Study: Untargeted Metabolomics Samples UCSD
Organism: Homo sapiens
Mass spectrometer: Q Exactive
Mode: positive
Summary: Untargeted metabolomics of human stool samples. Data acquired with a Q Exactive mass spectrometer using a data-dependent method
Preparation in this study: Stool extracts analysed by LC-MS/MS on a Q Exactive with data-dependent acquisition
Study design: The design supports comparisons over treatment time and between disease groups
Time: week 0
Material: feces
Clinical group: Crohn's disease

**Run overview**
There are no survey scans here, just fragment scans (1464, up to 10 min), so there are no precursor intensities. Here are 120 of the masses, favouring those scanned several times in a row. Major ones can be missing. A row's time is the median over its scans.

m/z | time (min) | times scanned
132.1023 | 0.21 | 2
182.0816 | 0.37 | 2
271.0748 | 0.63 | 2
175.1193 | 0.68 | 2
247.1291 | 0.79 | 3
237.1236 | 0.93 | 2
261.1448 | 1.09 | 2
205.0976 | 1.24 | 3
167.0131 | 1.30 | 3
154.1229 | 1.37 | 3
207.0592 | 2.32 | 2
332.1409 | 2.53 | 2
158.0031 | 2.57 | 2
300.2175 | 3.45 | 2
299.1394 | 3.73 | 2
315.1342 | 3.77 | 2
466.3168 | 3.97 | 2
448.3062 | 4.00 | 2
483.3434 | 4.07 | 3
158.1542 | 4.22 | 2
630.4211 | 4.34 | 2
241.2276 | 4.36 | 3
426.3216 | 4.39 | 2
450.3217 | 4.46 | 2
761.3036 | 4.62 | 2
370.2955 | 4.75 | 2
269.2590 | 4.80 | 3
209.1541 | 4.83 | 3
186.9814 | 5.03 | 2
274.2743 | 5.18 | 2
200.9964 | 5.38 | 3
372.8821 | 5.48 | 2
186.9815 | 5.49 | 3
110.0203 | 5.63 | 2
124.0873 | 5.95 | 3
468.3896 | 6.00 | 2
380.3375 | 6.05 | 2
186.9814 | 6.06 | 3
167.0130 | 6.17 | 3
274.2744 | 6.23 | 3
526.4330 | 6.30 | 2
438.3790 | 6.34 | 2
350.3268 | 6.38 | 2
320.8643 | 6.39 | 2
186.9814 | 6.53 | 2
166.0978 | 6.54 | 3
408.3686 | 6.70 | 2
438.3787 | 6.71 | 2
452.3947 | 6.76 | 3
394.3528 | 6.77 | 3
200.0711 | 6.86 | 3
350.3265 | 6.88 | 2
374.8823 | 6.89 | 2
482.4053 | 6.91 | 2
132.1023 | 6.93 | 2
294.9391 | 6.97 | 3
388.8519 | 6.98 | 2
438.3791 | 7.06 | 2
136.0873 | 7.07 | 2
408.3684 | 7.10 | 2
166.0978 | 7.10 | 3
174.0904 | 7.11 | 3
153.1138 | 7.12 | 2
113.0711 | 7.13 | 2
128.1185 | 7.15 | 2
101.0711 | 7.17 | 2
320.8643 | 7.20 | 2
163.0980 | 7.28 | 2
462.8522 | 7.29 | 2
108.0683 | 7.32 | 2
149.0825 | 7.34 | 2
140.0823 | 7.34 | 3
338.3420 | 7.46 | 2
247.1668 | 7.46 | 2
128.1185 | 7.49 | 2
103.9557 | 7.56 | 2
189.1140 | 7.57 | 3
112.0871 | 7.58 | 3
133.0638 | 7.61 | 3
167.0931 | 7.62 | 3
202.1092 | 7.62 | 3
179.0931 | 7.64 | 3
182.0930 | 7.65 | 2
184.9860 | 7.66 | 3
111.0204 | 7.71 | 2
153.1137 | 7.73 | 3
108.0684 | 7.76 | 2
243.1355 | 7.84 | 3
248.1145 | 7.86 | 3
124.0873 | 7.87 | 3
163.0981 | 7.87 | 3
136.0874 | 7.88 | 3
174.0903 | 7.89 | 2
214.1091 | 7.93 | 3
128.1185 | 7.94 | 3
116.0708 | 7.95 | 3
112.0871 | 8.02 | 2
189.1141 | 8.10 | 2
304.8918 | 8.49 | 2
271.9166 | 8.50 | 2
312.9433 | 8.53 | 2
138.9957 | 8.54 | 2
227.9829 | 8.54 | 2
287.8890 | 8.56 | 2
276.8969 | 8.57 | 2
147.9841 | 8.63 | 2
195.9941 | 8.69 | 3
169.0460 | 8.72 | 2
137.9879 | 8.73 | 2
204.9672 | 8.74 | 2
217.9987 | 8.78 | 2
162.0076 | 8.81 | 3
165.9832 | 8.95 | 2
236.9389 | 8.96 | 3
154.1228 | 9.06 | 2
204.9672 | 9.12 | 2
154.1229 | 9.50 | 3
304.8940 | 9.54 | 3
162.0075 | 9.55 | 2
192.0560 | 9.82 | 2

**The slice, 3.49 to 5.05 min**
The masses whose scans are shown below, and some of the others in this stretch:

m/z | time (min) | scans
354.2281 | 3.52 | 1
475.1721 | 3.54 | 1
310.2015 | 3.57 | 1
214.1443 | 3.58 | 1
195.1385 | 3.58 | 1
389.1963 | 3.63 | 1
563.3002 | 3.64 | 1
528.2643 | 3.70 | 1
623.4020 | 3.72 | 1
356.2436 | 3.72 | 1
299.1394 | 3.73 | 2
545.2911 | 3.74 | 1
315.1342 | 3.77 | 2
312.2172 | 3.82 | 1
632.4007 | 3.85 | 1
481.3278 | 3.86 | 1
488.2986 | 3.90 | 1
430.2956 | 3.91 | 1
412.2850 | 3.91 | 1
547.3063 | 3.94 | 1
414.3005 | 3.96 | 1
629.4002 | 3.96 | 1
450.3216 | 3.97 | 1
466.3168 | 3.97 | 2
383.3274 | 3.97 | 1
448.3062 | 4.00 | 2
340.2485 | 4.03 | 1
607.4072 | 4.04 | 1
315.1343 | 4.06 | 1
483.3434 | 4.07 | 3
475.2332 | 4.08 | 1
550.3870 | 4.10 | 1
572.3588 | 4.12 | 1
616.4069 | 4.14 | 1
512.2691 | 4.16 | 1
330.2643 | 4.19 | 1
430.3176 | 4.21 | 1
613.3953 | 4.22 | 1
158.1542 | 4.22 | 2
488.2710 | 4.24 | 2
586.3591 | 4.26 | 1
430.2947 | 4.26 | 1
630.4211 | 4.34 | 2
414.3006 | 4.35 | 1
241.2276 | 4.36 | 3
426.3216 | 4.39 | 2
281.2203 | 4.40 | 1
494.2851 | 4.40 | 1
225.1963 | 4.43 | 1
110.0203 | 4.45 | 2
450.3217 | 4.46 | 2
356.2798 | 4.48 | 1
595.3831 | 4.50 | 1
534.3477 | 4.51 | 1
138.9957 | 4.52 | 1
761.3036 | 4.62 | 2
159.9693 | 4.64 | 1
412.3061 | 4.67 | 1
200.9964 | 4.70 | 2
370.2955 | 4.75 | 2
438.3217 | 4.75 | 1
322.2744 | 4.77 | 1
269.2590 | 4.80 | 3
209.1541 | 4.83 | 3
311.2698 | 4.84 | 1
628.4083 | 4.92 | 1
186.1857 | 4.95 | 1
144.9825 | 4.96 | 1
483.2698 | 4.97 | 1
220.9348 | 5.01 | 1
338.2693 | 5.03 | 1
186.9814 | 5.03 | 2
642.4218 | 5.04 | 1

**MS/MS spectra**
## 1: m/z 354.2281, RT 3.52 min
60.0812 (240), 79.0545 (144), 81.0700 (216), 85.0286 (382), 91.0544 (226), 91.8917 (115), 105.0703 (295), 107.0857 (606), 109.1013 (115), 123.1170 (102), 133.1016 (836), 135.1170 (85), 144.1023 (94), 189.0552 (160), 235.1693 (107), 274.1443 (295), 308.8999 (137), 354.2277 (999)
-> Level 3: CAR 12:3;O | C19H31NO5 | [M+H]+.

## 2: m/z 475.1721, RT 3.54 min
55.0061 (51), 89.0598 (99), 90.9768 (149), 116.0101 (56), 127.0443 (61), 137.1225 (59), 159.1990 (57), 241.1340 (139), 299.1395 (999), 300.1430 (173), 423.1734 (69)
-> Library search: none. Tentative formulas, best first: C24H31N2O4S2+, score 0.15. Precursor loses C6H8O6 to 299.1395. Small ions: 89.0598 C4H9O2+.

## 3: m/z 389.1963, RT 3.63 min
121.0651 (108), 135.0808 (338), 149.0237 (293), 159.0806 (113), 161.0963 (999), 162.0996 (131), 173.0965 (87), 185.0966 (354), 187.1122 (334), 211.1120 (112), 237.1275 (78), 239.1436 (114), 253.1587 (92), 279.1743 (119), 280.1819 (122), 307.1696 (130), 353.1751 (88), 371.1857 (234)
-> Level 3: related to the [M+H]+ ion of Methylprednisolone, CC1=C2CC(=O)C=CC2(C)C2C(O)CC3(C)C(CCC3(O)C(=O)CO)C2C1, with +O -H2 (+13.9793 Da). 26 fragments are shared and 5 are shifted. Likely C22H28O6, observed as [M+H]+. The formula is firmer than the structure.

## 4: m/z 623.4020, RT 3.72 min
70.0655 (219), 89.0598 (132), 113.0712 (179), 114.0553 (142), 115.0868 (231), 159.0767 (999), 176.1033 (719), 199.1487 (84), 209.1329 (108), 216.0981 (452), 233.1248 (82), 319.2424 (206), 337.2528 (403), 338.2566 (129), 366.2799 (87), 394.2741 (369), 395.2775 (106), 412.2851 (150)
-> C32H55N4O8+; most likely C32H54N4O8 as [M+H]+. No structure assigned. (p = 0.95).
Possible structures for C32H54N4O8 [M+H]+ (probability):
- CC(CCC(=O)NCC(=O)NC(CCCNC(N)=O)C(=O)O)C1CCC2C3C(O)CC4CC(O)CCC4(C)C3CC(O)C12C (in silico) 0.21
- something else 0.79

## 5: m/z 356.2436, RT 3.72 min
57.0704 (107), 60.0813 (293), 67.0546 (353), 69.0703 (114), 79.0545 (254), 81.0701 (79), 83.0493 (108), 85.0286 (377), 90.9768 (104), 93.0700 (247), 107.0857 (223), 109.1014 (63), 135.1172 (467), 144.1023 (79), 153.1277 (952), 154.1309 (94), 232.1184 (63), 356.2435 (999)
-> C19H34NO5+; most likely C19H33NO5 as [M+H]+. No structure assigned. (p = 0.93)

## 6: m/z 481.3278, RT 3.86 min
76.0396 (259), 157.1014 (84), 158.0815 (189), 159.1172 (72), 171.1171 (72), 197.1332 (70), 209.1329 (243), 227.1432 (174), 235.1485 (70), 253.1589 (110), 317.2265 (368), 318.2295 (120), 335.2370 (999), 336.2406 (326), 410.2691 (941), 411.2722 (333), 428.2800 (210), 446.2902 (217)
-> C26H45N2O6+; most likely C26H41NO6 as [M+NH4]+. No structure assigned. (p = 0.93).
Possible structures for C26H41NO6 [M+NH4]+ (probability):
- 7-oxo-glycodeoxycholate, CC(CCC(=O)NCC(=O)O)C1CCC2C3C(=O)CC4CC(O)CCC4(C)C3CC(O)C12C 0.28
- something else 0.72

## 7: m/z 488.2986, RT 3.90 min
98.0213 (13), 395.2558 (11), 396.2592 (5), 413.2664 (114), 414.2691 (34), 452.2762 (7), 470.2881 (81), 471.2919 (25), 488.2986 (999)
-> [M+Na]+, C26H43NO6, CC(CCC(=O)NCC(=O)O)C1CCC2C3C(O)CC4CC(O)CCC4(C)C3CC(O)C12C, glycocholic acid [level 2]

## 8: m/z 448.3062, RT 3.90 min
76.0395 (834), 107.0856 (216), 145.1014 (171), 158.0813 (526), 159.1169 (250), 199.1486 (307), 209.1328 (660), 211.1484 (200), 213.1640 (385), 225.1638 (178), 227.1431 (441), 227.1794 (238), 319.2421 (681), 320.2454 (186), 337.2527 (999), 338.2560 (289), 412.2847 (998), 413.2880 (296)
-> Composition C26H42NO5+; not identified further. (p = 1.00)

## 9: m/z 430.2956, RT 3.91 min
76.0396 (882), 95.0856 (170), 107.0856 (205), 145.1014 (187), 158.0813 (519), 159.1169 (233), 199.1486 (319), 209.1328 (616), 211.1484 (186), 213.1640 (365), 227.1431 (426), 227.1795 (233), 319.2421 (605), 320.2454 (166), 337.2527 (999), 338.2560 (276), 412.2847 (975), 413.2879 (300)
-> Composition C26H40NO4+; not identified further. (p = 1.00)

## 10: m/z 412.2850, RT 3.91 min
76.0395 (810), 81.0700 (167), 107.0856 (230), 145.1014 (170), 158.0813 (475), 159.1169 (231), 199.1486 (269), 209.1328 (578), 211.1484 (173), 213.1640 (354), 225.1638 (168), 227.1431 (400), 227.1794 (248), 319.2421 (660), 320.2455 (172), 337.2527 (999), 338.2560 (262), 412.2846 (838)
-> Composition C26H38NO3+; not identified further. May be an in-source fragment. (p = 0.99)

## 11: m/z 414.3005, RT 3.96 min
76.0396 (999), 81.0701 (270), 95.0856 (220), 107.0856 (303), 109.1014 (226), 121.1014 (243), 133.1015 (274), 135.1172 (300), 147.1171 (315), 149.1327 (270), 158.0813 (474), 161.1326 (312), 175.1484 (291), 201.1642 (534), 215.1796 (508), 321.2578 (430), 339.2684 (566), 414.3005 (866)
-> Composition C26H40NO3+; not identified further. (p = 1.00) Class: Steroids and steroid derivatives. May be an in-source fragment.

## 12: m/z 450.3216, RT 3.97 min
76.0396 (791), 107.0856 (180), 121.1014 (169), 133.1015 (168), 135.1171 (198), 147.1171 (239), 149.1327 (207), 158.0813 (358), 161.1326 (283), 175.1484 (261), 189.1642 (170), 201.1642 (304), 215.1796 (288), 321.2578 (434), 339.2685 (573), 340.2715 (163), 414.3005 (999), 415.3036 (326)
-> Glycoursodeoxycholic acid, C26H43NO5, [M+H]+, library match (level 2). SMILES CC(CCC(=O)NCC(=O)O)C1CCC2C3C(O)CC4CC(O)CCC4(C)C3CCC12C Alternative with the same formula: glycodeoxycholic acid (CC(CCC(=O)NCC(=O)O)C1CCC2C3CCC4CC(O)CCC4(C)C3CC(O)C12C).

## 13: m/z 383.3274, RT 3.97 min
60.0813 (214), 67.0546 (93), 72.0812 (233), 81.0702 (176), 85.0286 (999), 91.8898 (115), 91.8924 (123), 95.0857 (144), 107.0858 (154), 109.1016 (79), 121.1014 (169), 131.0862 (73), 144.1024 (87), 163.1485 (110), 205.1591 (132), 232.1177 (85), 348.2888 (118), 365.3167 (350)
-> C22H43N2O3+; most likely C22H42N2O3 as [M+H]+. No structure assigned. A better scan would help confirm this. (p = 0.85)

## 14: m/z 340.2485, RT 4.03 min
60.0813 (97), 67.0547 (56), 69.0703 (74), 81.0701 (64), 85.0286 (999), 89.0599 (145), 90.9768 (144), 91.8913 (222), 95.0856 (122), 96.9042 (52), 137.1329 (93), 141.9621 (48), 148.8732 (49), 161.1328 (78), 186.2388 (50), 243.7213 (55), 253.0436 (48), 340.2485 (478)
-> Composition C19H34NO4+; not identified further. (p = 1.00) Class: Fatty Acyls.

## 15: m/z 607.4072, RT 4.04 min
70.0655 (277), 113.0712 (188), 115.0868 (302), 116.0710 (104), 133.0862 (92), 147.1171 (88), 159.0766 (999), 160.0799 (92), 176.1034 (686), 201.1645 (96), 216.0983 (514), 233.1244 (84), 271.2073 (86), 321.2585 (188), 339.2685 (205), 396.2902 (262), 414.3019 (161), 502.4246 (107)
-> C32H55N4O7+; most likely C32H54N4O7 as [M+H]+. No structure assigned. (p = 0.92).
Possible structures for C32H54N4O7 [M+H]+ (probability):
- CC(CCC(=O)NCC(=O)NC(CCCNC(N)=O)C(=O)O)C1CCC2C3C(O)CC4CC(O)CCC4(C)C3CCC12C (in silico) 0.05
- CC(CCC(=O)NCC(=O)O)C1CCC2C3C(O)CC4CC(NC(CCCNC(N)=O)C(=O)O)CCC4(C)C3CCC12C 0.04
- CC(CCC(=O)NCC(=O)NC(CCCNC(N)=O)C(=O)O)C1CCC2C3CC(O)C4CC(O)CCC4(C)C3CCC12C (in silico) 0.03
- something else 0.88

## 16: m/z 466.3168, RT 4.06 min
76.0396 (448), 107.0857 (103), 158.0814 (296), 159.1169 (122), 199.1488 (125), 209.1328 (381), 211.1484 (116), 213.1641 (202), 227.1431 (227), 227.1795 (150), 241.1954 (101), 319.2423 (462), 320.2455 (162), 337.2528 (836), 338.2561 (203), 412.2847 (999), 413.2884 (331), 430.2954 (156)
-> Appears at about the same time as scan 7, and together they fit one molecule, C26H43NO6, as [M+Na]+ there and [M+H]+ here. glycocholic acid, C26H43NO6, [M+H]+, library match (level 2). SMILES CC(CCC(=O)NCC(=O)O)C1CCC2C3C(O)CC4CC(O)CCC4(C)C3CC(O)C12C

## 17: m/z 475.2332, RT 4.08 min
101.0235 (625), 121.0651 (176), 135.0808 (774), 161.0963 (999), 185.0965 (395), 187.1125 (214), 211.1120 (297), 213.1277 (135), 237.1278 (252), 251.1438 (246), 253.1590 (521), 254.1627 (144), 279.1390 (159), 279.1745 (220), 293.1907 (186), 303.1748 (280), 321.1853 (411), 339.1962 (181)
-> [M+H]+ of Methylprednisolone hemisuccinate (C26H34O8); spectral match. CC1CC2C(C(O)CC3(C)C2CCC3(O)C(=O)COC(=O)CCC(=O)O)C2(C)C=CC(=O)C=C12

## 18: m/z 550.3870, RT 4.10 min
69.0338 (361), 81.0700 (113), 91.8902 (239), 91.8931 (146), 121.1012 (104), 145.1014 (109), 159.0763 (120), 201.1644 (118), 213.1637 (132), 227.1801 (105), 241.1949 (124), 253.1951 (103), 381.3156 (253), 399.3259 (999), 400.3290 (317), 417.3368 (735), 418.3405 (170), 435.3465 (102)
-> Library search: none. No formula scored well. Small ions: 159.0763 C6H11N2O3+, 145.1014 C11H13+, 121.1012 C9H13+, 81.0700 C6H9+, 69.0338 C4H5O+.

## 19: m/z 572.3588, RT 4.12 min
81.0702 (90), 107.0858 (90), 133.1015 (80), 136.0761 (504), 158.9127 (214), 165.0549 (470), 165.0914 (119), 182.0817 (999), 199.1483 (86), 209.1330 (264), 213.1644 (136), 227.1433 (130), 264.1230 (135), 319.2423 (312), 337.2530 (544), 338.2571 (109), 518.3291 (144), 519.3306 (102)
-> Tyr-CA, C33H49NO7, [M+H]+, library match (level 2). SMILES CC(CCC(=O)NC(Cc1ccc(O)cc1)C(=O)O)C1CCC2C3C(O)CC4CC(O)CCC4(C)C3CC(O)C12C

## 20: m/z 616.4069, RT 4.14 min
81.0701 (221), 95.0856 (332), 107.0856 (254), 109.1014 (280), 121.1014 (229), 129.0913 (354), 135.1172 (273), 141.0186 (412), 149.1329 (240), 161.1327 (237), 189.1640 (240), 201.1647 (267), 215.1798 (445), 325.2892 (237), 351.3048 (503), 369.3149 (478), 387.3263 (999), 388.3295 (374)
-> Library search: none. No formula scored well. Small ions: 141.0186 C6H5O4+, 135.1172 C10H15+, 129.0913 C7H13O2+, 109.1014 C8H13+, 95.0856 C7H11+.

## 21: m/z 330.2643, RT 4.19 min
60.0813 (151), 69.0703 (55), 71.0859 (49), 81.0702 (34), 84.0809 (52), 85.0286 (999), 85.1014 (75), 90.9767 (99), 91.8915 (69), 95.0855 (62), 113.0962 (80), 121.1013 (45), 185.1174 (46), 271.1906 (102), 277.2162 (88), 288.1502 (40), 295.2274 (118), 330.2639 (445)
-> CAR 11:0, C18H35NO4, [M+H]+; acylcarnitine by its class-specific fragments.

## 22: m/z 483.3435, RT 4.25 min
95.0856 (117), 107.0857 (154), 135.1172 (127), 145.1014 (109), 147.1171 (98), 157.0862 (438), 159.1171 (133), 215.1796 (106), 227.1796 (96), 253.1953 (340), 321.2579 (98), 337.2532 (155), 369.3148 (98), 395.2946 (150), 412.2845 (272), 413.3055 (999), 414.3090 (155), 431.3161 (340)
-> Composition C26H47N2O6+; not identified further. A better scan would help confirm this. (p = 0.98)

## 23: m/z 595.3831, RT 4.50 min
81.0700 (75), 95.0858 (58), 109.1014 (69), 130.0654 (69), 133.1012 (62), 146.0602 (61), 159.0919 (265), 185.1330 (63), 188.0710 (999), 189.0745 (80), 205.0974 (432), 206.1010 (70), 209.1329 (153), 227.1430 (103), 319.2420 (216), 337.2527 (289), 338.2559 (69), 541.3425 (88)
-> Best ion formula, uncertain: C33H55O9+. A better scan would help confirm this. Much of the strong signal is not assigned to this ion.

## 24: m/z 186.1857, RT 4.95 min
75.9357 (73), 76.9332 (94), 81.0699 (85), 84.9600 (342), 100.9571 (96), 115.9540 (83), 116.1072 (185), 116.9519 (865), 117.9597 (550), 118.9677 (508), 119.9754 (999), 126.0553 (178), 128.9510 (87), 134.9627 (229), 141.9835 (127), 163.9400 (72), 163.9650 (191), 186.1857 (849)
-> C11H24NO+; most likely C11H23NO as [M+H]+. No structure assigned. Much of the strong signal is not assigned to this ion.

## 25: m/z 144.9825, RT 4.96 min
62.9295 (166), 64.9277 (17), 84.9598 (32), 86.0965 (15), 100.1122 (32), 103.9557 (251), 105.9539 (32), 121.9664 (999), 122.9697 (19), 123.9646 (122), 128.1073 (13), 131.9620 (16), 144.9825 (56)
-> Reads as inorganic or metal-containing ion. (p = 0.80)

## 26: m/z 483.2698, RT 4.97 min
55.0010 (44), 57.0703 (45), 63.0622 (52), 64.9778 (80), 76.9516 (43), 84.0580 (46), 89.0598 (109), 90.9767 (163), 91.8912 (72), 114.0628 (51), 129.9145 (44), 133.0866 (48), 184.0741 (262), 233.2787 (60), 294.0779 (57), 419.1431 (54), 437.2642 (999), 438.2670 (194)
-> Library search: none. No formula scored well. Precursor loses CH2O2 to 437.2642. Small ions: 89.0598 C4H9O2+.

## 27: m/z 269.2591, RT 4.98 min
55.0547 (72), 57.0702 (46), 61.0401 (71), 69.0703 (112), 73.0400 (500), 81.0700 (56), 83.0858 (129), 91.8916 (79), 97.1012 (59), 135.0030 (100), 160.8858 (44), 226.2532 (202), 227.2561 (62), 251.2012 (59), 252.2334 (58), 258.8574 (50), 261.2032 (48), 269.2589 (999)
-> C16H33N2O+; most likely C16H32N2O as [M+H]+. No structure assigned. (p = 0.77)

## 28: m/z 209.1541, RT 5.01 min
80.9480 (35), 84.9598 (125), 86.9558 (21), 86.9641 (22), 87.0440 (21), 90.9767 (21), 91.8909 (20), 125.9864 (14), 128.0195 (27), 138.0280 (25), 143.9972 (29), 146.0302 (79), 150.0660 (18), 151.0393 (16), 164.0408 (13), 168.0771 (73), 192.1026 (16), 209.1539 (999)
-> Best ion formula, uncertain: C13H21O2+. The call may need more than this one scan.

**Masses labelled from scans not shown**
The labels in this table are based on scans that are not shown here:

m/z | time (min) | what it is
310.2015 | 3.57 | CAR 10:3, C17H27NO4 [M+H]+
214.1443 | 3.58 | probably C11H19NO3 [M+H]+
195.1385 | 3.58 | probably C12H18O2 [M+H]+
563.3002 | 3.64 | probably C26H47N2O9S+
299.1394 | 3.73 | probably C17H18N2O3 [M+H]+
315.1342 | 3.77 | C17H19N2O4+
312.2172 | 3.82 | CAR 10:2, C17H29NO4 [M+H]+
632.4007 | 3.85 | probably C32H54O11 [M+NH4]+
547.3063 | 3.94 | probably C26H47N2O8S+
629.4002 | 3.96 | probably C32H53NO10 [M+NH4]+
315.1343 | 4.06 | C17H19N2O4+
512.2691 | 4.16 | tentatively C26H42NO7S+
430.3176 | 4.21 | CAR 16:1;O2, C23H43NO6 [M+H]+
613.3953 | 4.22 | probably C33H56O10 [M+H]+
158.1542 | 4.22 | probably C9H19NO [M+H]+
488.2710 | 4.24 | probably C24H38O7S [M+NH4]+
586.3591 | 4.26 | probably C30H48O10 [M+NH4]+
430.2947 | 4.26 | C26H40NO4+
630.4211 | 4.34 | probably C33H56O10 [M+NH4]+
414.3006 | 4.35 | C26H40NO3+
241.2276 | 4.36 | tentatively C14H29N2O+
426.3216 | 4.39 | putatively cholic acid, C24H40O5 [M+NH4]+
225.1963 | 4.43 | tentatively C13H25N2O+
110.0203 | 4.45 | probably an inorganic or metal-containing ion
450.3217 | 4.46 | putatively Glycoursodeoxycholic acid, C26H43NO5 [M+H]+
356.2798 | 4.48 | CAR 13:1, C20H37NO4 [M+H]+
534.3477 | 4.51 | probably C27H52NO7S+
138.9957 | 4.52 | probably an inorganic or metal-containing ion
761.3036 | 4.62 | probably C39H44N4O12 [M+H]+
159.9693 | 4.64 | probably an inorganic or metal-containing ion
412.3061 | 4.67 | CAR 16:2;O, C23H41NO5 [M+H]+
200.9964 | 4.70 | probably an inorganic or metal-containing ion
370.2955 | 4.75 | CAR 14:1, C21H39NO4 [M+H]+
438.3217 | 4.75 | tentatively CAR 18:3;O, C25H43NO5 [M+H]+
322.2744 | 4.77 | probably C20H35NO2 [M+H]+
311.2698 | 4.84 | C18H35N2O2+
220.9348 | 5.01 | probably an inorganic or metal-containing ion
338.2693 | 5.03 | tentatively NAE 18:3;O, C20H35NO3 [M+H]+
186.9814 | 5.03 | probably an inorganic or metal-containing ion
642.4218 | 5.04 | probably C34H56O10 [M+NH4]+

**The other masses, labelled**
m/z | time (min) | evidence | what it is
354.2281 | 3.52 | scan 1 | CAR 12:3;O, C19H31NO5 [M+H]+
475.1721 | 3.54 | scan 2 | unknown
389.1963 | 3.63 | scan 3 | probably C22H28O6 [M+H]+
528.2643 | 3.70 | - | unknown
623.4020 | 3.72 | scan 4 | probably C32H54N4O8 [M+H]+
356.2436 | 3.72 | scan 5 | probably C19H33NO5 [M+H]+
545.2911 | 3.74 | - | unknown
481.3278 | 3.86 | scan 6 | probably C26H41NO6 [M+NH4]+
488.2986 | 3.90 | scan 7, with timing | probably [M+Na]+ of the molecule that gives 466.3168 (putatively glycocholic acid)
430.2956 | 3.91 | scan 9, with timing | probably [M+H-2H2O]+ of the molecule that gives 466.3168 (putatively glycocholic acid)
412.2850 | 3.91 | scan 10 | C26H38NO3+
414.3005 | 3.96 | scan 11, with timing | probably [M+H-2H2O]+ of the molecule that gives 450.3216 (putatively Glycoursodeoxycholic acid or an isomer)
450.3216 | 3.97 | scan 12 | putatively Glycoursodeoxycholic acid or an isomer, C26H43NO5 [M+H]+
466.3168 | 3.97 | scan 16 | putatively glycocholic acid, C26H43NO6 [M+H]+
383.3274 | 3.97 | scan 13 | probably C22H42N2O3 [M+H]+
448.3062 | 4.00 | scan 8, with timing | probably [M+H-H2O]+ of the molecule that gives 466.3168 (putatively glycocholic acid)
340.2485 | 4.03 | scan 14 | C19H34NO4+
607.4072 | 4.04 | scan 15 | probably C32H54N4O7 [M+H]+
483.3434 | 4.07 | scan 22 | probably C26H47N2O6+
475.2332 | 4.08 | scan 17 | putatively Methylprednisolone hemisuccinate, C26H34O8 [M+H]+
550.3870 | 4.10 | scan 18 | unknown
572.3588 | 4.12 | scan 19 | putatively Tyr-CA, C33H49NO7 [M+H]+
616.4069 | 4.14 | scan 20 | unknown
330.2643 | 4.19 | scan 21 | CAR 11:0, C18H35NO4 [M+H]+
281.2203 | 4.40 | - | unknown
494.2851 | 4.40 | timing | probably [M+2Na-H]+ of the molecule that gives 450.3217 (putatively Glycoursodeoxycholic acid)
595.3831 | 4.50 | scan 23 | tentatively C33H55O9+ (the spectrum may be mixed)
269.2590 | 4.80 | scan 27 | probably C16H32N2O [M+H]+
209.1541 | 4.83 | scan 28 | tentatively C13H21O2+
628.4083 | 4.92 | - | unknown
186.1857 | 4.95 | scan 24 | probably C11H23NO [M+H]+ (the spectrum may be mixed)
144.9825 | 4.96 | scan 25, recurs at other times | probably an inorganic or metal-containing ion (perhaps background, or a peak's tail)
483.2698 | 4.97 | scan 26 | unknown

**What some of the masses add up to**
- At 3.97 min, 2 masses probably come from one molecule, putatively Glycoursodeoxycholic acid or an isomer (C26H43NO5): 450.3216 [M+H]+ and 414.3005 [M+H-2H2O]+.
- At 3.97 min, 4 masses probably come from one molecule, putatively glycocholic acid (C26H43NO6): 466.3168 [M+H]+, 488.2986 [M+Na]+, 448.3062 [M+H-H2O]+ and 430.2956 [M+H-2H2O]+.
- At 4.46 min, 2 masses probably come from one molecule, putatively Glycoursodeoxycholic acid (C26H43NO5): 450.3217 [M+H]+ and 494.2851 [M+2Na-H]+.